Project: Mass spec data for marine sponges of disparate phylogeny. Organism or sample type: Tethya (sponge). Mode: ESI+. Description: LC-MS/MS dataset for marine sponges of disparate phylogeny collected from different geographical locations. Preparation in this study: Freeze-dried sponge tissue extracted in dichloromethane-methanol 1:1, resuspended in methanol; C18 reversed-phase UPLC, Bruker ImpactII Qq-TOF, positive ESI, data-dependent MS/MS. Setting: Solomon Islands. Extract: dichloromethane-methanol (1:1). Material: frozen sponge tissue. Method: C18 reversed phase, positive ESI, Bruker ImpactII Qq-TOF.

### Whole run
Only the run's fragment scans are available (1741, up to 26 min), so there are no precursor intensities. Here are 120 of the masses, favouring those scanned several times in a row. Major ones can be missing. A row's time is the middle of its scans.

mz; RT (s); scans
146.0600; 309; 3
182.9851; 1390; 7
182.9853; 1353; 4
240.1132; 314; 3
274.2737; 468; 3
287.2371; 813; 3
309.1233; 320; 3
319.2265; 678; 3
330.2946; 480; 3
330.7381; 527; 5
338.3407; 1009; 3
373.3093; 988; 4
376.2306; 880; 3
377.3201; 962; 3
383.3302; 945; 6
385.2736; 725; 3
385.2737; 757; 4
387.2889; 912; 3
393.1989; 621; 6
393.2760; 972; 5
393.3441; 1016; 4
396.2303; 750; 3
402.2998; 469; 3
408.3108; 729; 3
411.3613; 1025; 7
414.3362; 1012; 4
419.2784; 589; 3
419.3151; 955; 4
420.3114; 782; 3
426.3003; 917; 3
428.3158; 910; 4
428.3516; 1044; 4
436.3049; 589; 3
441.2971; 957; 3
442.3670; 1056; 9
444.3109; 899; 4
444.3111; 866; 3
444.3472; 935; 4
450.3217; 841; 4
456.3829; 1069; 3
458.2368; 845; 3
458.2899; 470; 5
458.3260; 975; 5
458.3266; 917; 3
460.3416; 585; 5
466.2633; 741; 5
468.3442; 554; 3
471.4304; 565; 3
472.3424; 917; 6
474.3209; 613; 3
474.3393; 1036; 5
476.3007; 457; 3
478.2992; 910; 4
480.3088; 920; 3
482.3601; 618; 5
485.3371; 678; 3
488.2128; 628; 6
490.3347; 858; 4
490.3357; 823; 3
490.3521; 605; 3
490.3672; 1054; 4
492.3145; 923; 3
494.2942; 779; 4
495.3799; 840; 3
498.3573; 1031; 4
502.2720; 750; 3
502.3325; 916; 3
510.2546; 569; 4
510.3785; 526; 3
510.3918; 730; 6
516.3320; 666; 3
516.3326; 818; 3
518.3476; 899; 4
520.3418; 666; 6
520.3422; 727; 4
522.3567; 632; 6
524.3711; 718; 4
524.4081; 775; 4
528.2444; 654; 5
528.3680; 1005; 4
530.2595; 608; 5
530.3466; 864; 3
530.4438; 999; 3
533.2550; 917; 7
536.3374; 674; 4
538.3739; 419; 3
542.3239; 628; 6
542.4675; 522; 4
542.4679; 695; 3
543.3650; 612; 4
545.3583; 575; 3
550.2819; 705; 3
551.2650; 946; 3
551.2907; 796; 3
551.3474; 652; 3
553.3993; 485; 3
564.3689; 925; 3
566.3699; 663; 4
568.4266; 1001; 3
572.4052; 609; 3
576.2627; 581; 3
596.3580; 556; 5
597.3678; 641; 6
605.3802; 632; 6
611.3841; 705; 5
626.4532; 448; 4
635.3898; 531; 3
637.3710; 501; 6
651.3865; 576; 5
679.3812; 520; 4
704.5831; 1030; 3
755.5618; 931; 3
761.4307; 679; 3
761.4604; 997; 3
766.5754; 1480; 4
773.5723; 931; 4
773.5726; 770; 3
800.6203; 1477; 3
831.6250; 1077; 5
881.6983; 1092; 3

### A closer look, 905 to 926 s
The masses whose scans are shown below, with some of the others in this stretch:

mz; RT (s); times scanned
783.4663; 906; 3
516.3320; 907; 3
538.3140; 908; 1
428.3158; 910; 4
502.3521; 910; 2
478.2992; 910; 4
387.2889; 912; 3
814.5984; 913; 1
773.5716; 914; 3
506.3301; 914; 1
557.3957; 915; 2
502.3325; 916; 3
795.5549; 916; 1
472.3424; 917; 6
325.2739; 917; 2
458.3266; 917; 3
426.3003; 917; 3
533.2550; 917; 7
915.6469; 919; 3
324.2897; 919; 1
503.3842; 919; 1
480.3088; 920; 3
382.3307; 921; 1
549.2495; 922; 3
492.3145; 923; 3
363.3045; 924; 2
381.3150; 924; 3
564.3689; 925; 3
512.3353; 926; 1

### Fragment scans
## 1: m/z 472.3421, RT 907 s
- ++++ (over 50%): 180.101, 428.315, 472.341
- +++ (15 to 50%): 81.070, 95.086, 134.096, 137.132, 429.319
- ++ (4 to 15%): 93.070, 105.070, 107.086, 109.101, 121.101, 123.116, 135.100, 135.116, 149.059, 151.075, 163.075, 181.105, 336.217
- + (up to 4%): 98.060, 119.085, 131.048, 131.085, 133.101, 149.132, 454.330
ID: The ion is C29H46NO4+.
Fragment ions: 81.070 C6H9+; 93.070 C7H9+; 95.086 C7H11+; 98.060 C5H8NO+; 105.070 C8H9+; 107.086 C8H11+; 109.101 C8H13+; 119.085 C9H11+; 131.048 C9H7O+; 131.085 C10H11+; 133.101 C10H13+; 134.096 C9H12N+; 149.059 C9H9O2+; 149.132 C11H17+; 151.075 C9H11O2+; 163.075 C10H11O2+; 180.101 C10H14NO2+; 336.217 C19H30NO4+; 428.315 C27H42NO3+ (loss of C2H4O); 454.330 C29H44NO3+ (loss of H2O); 472.341 C29H46NO4+ (precursor)

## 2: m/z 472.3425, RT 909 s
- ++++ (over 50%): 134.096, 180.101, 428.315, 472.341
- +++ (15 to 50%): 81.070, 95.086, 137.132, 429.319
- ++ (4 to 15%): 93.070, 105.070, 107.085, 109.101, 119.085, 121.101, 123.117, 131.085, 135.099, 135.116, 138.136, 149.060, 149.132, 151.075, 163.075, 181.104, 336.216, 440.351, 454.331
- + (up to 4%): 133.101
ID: The ion is C29H46NO4+.
Fragment ions: 81.070 C6H9+; 93.070 C7H9+; 95.086 C7H11+; 105.070 C8H9+; 107.085 C8H11+; 109.101 C8H13+; 119.085 C9H11+; 131.085 C10H11+; 134.096 C9H12N+; 149.060 C9H9O2+; 149.132 C11H17+; 151.075 C9H11O2+; 163.075 C10H11O2+; 180.101 C10H14NO2+; 336.216 C19H30NO4+; 428.315 C27H42NO3+ (loss of C2H4O); 454.331 C29H44NO3+ (loss of H2O); 472.341 C29H46NO4+ (precursor)

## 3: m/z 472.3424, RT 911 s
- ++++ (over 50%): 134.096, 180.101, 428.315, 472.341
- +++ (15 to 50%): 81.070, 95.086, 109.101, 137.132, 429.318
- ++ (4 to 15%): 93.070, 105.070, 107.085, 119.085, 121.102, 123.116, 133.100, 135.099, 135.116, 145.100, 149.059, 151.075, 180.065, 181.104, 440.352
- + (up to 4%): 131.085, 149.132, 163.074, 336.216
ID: The ion is C29H46NO4+.
Fragment ions: 81.070 C6H9+; 93.070 C7H9+; 95.086 C7H11+; 105.070 C8H9+; 107.085 C8H11+; 109.101 C8H13+; 119.085 C9H11+; 133.100 C10H13+; 134.096 C9H12N+; 145.100 C11H13+; 149.059 C9H9O2+; 151.075 C9H11O2+; 180.065 C9H10NO3+; 180.101 C10H14NO2+; 428.315 C27H42NO3+ (loss of C2H4O); 472.341 C29H46NO4+ (precursor)

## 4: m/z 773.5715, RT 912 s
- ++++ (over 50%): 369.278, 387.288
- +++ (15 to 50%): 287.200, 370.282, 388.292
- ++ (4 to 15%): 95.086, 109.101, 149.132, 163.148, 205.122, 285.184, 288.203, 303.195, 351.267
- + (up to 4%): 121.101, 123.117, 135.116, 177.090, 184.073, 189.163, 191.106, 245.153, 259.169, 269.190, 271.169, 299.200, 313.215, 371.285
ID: The ion is C50H77O6+.
Fragment ions: 95.086 C7H11+; 109.101 C8H13+; 149.132 C11H17+; 163.148 C12H19+; 205.122 C13H17O2+; 285.184 C19H25O2+; 287.200 C19H27O2+; 303.195 C19H27O3+; 351.267 C25H35O+; 369.278 C25H37O2+; 387.288 C25H39O3+

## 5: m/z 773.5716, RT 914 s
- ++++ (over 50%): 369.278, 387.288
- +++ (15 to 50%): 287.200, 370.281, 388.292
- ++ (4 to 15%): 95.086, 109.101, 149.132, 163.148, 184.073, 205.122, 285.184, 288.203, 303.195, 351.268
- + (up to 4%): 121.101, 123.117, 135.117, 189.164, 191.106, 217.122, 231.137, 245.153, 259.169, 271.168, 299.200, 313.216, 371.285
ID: The ion is C50H77O6+.
Fragment ions: 95.086 C7H11+; 109.101 C8H13+; 149.132 C11H17+; 163.148 C12H19+; 205.122 C13H17O2+; 285.184 C19H25O2+; 287.200 C19H27O2+; 303.195 C19H27O3+; 351.268 C25H35O+; 369.278 C25H37O2+; 387.288 C25H39O3+

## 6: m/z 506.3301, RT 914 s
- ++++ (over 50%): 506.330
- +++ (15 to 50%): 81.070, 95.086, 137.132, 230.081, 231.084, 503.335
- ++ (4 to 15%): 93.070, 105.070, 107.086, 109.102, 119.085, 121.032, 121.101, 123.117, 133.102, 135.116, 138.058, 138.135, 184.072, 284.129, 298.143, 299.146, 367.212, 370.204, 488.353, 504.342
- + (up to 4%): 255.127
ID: Best ion formula, uncertain: C32H44NO4+. This scan alone may not settle the call.
Fragment ions: 81.070 C6H9+; 93.070 C7H9+; 95.086 C7H11+; 105.070 C8H9+; 107.086 C8H11+; 109.102 C8H13+; 119.085 C9H11+; 133.102 C10H13+; 230.081 C13H12NO3+; 284.129 C17H18NO3+; 298.143 C18H20NO3+; 506.330 C32H44NO4+ (precursor)

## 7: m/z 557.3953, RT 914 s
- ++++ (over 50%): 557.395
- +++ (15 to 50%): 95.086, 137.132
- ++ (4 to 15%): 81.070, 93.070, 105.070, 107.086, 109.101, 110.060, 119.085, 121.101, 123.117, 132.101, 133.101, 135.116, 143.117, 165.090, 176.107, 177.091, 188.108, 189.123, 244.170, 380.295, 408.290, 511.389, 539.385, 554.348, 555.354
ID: Precursor loses H2O to 539.385, CH2O2 to 511.389. Ranked ion formulas (unconfirmed): C33H53N2O5+, score 0.85. If C33H53N2O5+: assigned product ions: 539.385 C33H51N2O4+, 511.389 C32H51N2O3+, 408.290 C27H38NO2+, 380.295 C26H38NO+, 244.170 C16H22NO+, 189.123 C8H17N2O3+, 188.108 C12H14NO+, 177.091 C11H13O2+, 176.107 C11H14NO+, 165.090 C10H13O2+, 143.117 C7H15N2O+, 133.101 C10H13+, 132.101 C6H14NO2+, 119.085 C9H11+, 110.060 C6H8NO+, 109.101 C8H13+, 107.086 C8H11+, 105.070 C8H9+, 95.086 C7H11+, 93.070 C7H9+, 81.070 C6H9+. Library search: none.

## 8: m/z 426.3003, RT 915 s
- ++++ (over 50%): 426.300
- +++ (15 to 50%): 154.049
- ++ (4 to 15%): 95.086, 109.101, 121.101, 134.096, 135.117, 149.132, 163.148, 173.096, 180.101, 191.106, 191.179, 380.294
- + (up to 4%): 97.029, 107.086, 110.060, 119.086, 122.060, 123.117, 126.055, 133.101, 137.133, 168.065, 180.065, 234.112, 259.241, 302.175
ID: The ion is C27H40NO3+.
Fragment ions: 95.086 C7H11+; 97.029 C5H5O2+; 107.086 C8H11+; 109.101 C8H13+; 110.060 C6H8NO+; 119.086 C9H11+; 122.060 C7H8NO+; 126.055 C6H8NO2+; 133.101 C10H13+; 134.096 C9H12N+; 149.132 C11H17+; 154.049 C7H8NO3+; 163.148 C12H19+; 168.065 C8H10NO3+; 173.096 C12H13O+; 180.065 C9H10NO3+; 180.101 C10H14NO2+; 191.106 C12H15O2+; 191.179 C14H23+; 234.112 C13H16NO3+; 259.241 C19H31+; 302.175 C18H24NO3+; 380.294 C26H38NO+ (loss of CH2O2); 426.300 C27H40NO3+ (precursor)

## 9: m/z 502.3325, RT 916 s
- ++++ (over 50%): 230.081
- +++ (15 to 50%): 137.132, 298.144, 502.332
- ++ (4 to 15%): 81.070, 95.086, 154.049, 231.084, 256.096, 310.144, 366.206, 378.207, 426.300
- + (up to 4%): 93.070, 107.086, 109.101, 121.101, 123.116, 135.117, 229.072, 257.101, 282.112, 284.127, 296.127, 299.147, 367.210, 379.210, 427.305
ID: Low-mass fragments fit 95.086 C7H11+, 81.070 C6H9+. Formula: undetermined. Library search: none.

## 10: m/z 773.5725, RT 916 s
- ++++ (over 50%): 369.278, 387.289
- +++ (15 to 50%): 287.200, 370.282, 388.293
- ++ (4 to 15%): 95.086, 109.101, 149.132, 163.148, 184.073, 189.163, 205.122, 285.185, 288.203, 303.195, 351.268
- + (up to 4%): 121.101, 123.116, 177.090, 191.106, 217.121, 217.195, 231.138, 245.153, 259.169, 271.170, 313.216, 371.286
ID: The ion is C50H77O6+.
Fragment ions: 95.086 C7H11+; 109.101 C8H13+; 149.132 C11H17+; 163.148 C12H19+; 189.163 C14H21+; 205.122 C13H17O2+; 285.185 C19H25O2+; 287.200 C19H27O2+; 303.195 C19H27O3+; 351.268 C25H35O+; 369.278 C25H37O2+; 387.289 C25H39O3+

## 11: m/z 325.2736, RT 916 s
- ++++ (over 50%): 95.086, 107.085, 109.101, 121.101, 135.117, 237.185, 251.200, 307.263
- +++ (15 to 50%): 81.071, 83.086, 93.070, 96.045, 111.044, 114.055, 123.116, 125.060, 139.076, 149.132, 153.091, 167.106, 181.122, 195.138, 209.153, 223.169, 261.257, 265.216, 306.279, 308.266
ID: The ion is C20H37O3+.
Fragment ions: 81.071 C6H9+; 83.086 C6H11+; 93.070 C7H9+; 95.086 C7H11+; 107.085 C8H11+; 109.101 C8H13+; 111.044 C6H7O2+; 125.060 C7H9O2+; 139.076 C8H11O2+; 149.132 C11H17+; 153.091 C9H13O2+; 167.106 C10H15O2+; 181.122 C11H17O2+; 195.138 C12H19O2+; 209.153 C13H21O2+; 223.169 C14H23O2+; 237.185 C15H25O2+ (loss of C5H12O); 251.200 C16H27O2+ (loss of C4H10O); 261.257 C19H33+ (loss of CH2O2 + H2O); 265.216 C17H29O2+ (loss of C3H8O); 307.263 C20H35O2+ (loss of H2O)

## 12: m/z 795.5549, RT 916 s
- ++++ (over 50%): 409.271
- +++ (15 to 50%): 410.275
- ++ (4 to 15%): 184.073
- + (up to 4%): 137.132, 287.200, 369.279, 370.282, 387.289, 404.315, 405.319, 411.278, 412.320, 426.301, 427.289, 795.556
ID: The ion is C50H76NaO6+. Another ion of the same compound would help confirm this.

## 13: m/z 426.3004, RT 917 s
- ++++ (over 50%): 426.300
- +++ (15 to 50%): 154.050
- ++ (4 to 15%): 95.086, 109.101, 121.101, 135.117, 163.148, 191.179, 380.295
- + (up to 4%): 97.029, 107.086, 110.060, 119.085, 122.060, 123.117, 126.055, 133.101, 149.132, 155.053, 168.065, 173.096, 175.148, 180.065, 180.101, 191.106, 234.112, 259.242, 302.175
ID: The ion is C27H40NO3+.
Fragment ions: 95.086 C7H11+; 97.029 C5H5O2+; 107.086 C8H11+; 109.101 C8H13+; 110.060 C6H8NO+; 119.085 C9H11+; 122.060 C7H8NO+; 126.055 C6H8NO2+; 133.101 C10H13+; 149.132 C11H17+; 154.050 C7H8NO3+; 163.148 C12H19+; 168.065 C8H10NO3+; 173.096 C12H13O+; 175.148 C13H19+; 180.065 C9H10NO3+; 180.101 C10H14NO2+; 191.106 C12H15O2+; 191.179 C14H23+; 234.112 C13H16NO3+; 259.242 C19H31+; 302.175 C18H24NO3+; 380.295 C26H38NO+ (loss of CH2O2); 426.300 C27H40NO3+ (precursor)

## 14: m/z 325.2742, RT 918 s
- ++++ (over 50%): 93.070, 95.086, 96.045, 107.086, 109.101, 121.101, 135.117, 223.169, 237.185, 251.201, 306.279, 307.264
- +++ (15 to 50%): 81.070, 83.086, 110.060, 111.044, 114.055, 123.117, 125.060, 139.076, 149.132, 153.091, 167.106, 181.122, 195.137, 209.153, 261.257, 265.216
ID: Likely formula C20H36O3 ([M+H]+, ion C20H37O3+).
Fragment ions: 81.070 C6H9+; 83.086 C6H11+; 93.070 C7H9+; 95.086 C7H11+; 107.086 C8H11+; 109.101 C8H13+; 111.044 C6H7O2+; 125.060 C7H9O2+; 139.076 C8H11O2+; 149.132 C11H17+; 153.091 C9H13O2+; 167.106 C10H15O2+; 181.122 C11H17O2+; 195.137 C12H19O2+; 209.153 C13H21O2+; 223.169 C14H23O2+; 237.185 C15H25O2+ (loss of C5H12O); 251.201 C16H27O2+ (loss of C4H10O); 261.257 C19H33+ (loss of CH2O2 + H2O); 265.216 C17H29O2+ (loss of C3H8O); 307.264 C20H35O2+ (loss of H2O)

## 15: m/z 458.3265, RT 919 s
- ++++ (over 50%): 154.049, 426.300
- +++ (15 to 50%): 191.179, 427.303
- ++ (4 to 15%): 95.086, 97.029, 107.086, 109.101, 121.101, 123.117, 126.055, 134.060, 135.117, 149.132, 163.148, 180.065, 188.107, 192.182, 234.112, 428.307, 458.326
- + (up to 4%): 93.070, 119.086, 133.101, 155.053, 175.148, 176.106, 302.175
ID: Likely formula C28H43NO4 ([M+H]+, ion C28H44NO4+).
Fragment ions: 95.086 C7H11+; 97.029 C5H5O2+; 107.086 C8H11+; 109.101 C8H13+; 126.055 C6H8NO2+; 134.060 C8H8NO+; 149.132 C11H17+; 154.049 C7H8NO3+; 163.148 C12H19+; 180.065 C9H10NO3+; 188.107 C12H14NO+; 191.179 C14H23+; 234.112 C13H16NO3+; 426.300 C27H40NO3+ (loss of CH4O); 458.326 C28H44NO4+ (precursor)

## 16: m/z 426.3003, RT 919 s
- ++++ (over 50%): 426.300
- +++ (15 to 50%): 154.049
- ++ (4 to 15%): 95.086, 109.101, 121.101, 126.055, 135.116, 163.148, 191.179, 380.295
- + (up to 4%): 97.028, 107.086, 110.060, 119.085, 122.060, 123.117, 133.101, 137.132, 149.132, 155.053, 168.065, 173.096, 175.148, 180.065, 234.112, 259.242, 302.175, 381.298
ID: The ion is C27H40NO3+.
Fragment ions: 95.086 C7H11+; 97.028 C5H5O2+; 107.086 C8H11+; 109.101 C8H13+; 110.060 C6H8NO+; 119.085 C9H11+; 122.060 C7H8NO+; 126.055 C6H8NO2+; 133.101 C10H13+; 149.132 C11H17+; 154.049 C7H8NO3+; 163.148 C12H19+; 168.065 C8H10NO3+; 173.096 C12H13O+; 175.148 C13H19+; 180.065 C9H10NO3+; 191.179 C14H23+; 234.112 C13H16NO3+; 259.242 C19H31+; 302.175 C18H24NO3+; 380.295 C26H38NO+ (loss of CH2O2); 426.300 C27H40NO3+ (precursor)

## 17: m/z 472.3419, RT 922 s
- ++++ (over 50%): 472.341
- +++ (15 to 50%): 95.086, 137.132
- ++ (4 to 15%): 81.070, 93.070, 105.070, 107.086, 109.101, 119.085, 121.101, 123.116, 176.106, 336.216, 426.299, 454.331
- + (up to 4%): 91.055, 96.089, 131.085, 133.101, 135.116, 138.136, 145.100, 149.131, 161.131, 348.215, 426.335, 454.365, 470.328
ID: The ion is C29H46NO4+.
Fragment ions: 81.070 C6H9+; 91.055 C7H7+; 93.070 C7H9+; 95.086 C7H11+; 105.070 C8H9+; 107.086 C8H11+; 109.101 C8H13+; 119.085 C9H11+; 131.085 C10H11+; 133.101 C10H13+; 145.100 C11H13+; 149.131 C11H17+; 176.106 C11H14NO+; 336.216 C19H30NO4+; 348.215 C20H30NO4+; 426.299 C27H40NO3+ (loss of C2H6O); 426.335 C28H44NO2+ (loss of CH2O2); 454.331 C29H44NO3+ (loss of H2O); 472.341 C29H46NO4+ (precursor)

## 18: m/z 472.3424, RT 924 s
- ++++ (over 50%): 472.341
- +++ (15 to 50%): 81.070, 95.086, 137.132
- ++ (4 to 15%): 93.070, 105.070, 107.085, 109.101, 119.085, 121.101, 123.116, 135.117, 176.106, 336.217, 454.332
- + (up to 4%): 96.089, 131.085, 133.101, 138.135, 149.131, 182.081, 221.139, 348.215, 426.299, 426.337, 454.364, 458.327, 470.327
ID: The ion is C29H46NO4+.
Fragment ions: 81.070 C6H9+; 93.070 C7H9+; 95.086 C7H11+; 105.070 C8H9+; 107.085 C8H11+; 109.101 C8H13+; 119.085 C9H11+; 131.085 C10H11+; 133.101 C10H13+; 149.131 C11H17+; 176.106 C11H14NO+; 182.081 C9H12NO3+; 336.217 C19H30NO4+; 348.215 C20H30NO4+; 426.299 C27H40NO3+ (loss of C2H6O); 426.337 C28H44NO2+ (loss of CH2O2); 454.332 C29H44NO3+ (loss of H2O); 458.327 C28H44NO4+ (loss of CH2); 472.341 C29H46NO4+ (precursor)

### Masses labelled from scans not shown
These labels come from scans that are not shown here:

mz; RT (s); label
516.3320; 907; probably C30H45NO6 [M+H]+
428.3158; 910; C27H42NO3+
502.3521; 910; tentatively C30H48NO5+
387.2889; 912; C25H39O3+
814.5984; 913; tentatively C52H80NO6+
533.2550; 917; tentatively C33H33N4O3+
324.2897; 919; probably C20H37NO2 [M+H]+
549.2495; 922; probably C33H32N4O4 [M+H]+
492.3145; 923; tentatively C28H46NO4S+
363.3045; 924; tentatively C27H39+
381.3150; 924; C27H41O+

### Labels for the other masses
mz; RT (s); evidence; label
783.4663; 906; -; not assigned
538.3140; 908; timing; probably [M+Na]+ of the molecule that gives 516.3320 (C30H45NO6)
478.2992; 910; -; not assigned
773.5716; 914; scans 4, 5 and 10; C50H77O6+
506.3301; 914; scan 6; tentatively C32H44NO4+
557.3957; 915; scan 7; not assigned
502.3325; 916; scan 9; not assigned
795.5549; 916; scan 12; probably C50H76NaO6+
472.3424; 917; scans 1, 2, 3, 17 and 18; C29H46NO4+
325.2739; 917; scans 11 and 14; probably C20H36O3 [M+H]+
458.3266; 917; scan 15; probably C28H43NO4 [M+H]+
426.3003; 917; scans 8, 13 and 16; C27H40NO3+
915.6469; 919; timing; probably [2M+H]+ of the molecule that gives 458.3266 (C28H43NO4)
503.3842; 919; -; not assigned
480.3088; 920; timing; probably [M+Na]+ of the molecule that gives 458.3266 (C28H43NO4)
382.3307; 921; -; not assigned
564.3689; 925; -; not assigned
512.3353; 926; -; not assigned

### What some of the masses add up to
- At 907 s, 2 masses probably come from one molecule, C30H45NO6: 516.3320 [M+H]+ and 538.3140 [M+Na]+.
- At 917 s, 3 masses probably come from one molecule, C28H43NO4: 458.3266 [M+H]+, 480.3088 [M+Na]+ and 915.6469 [2M+H]+.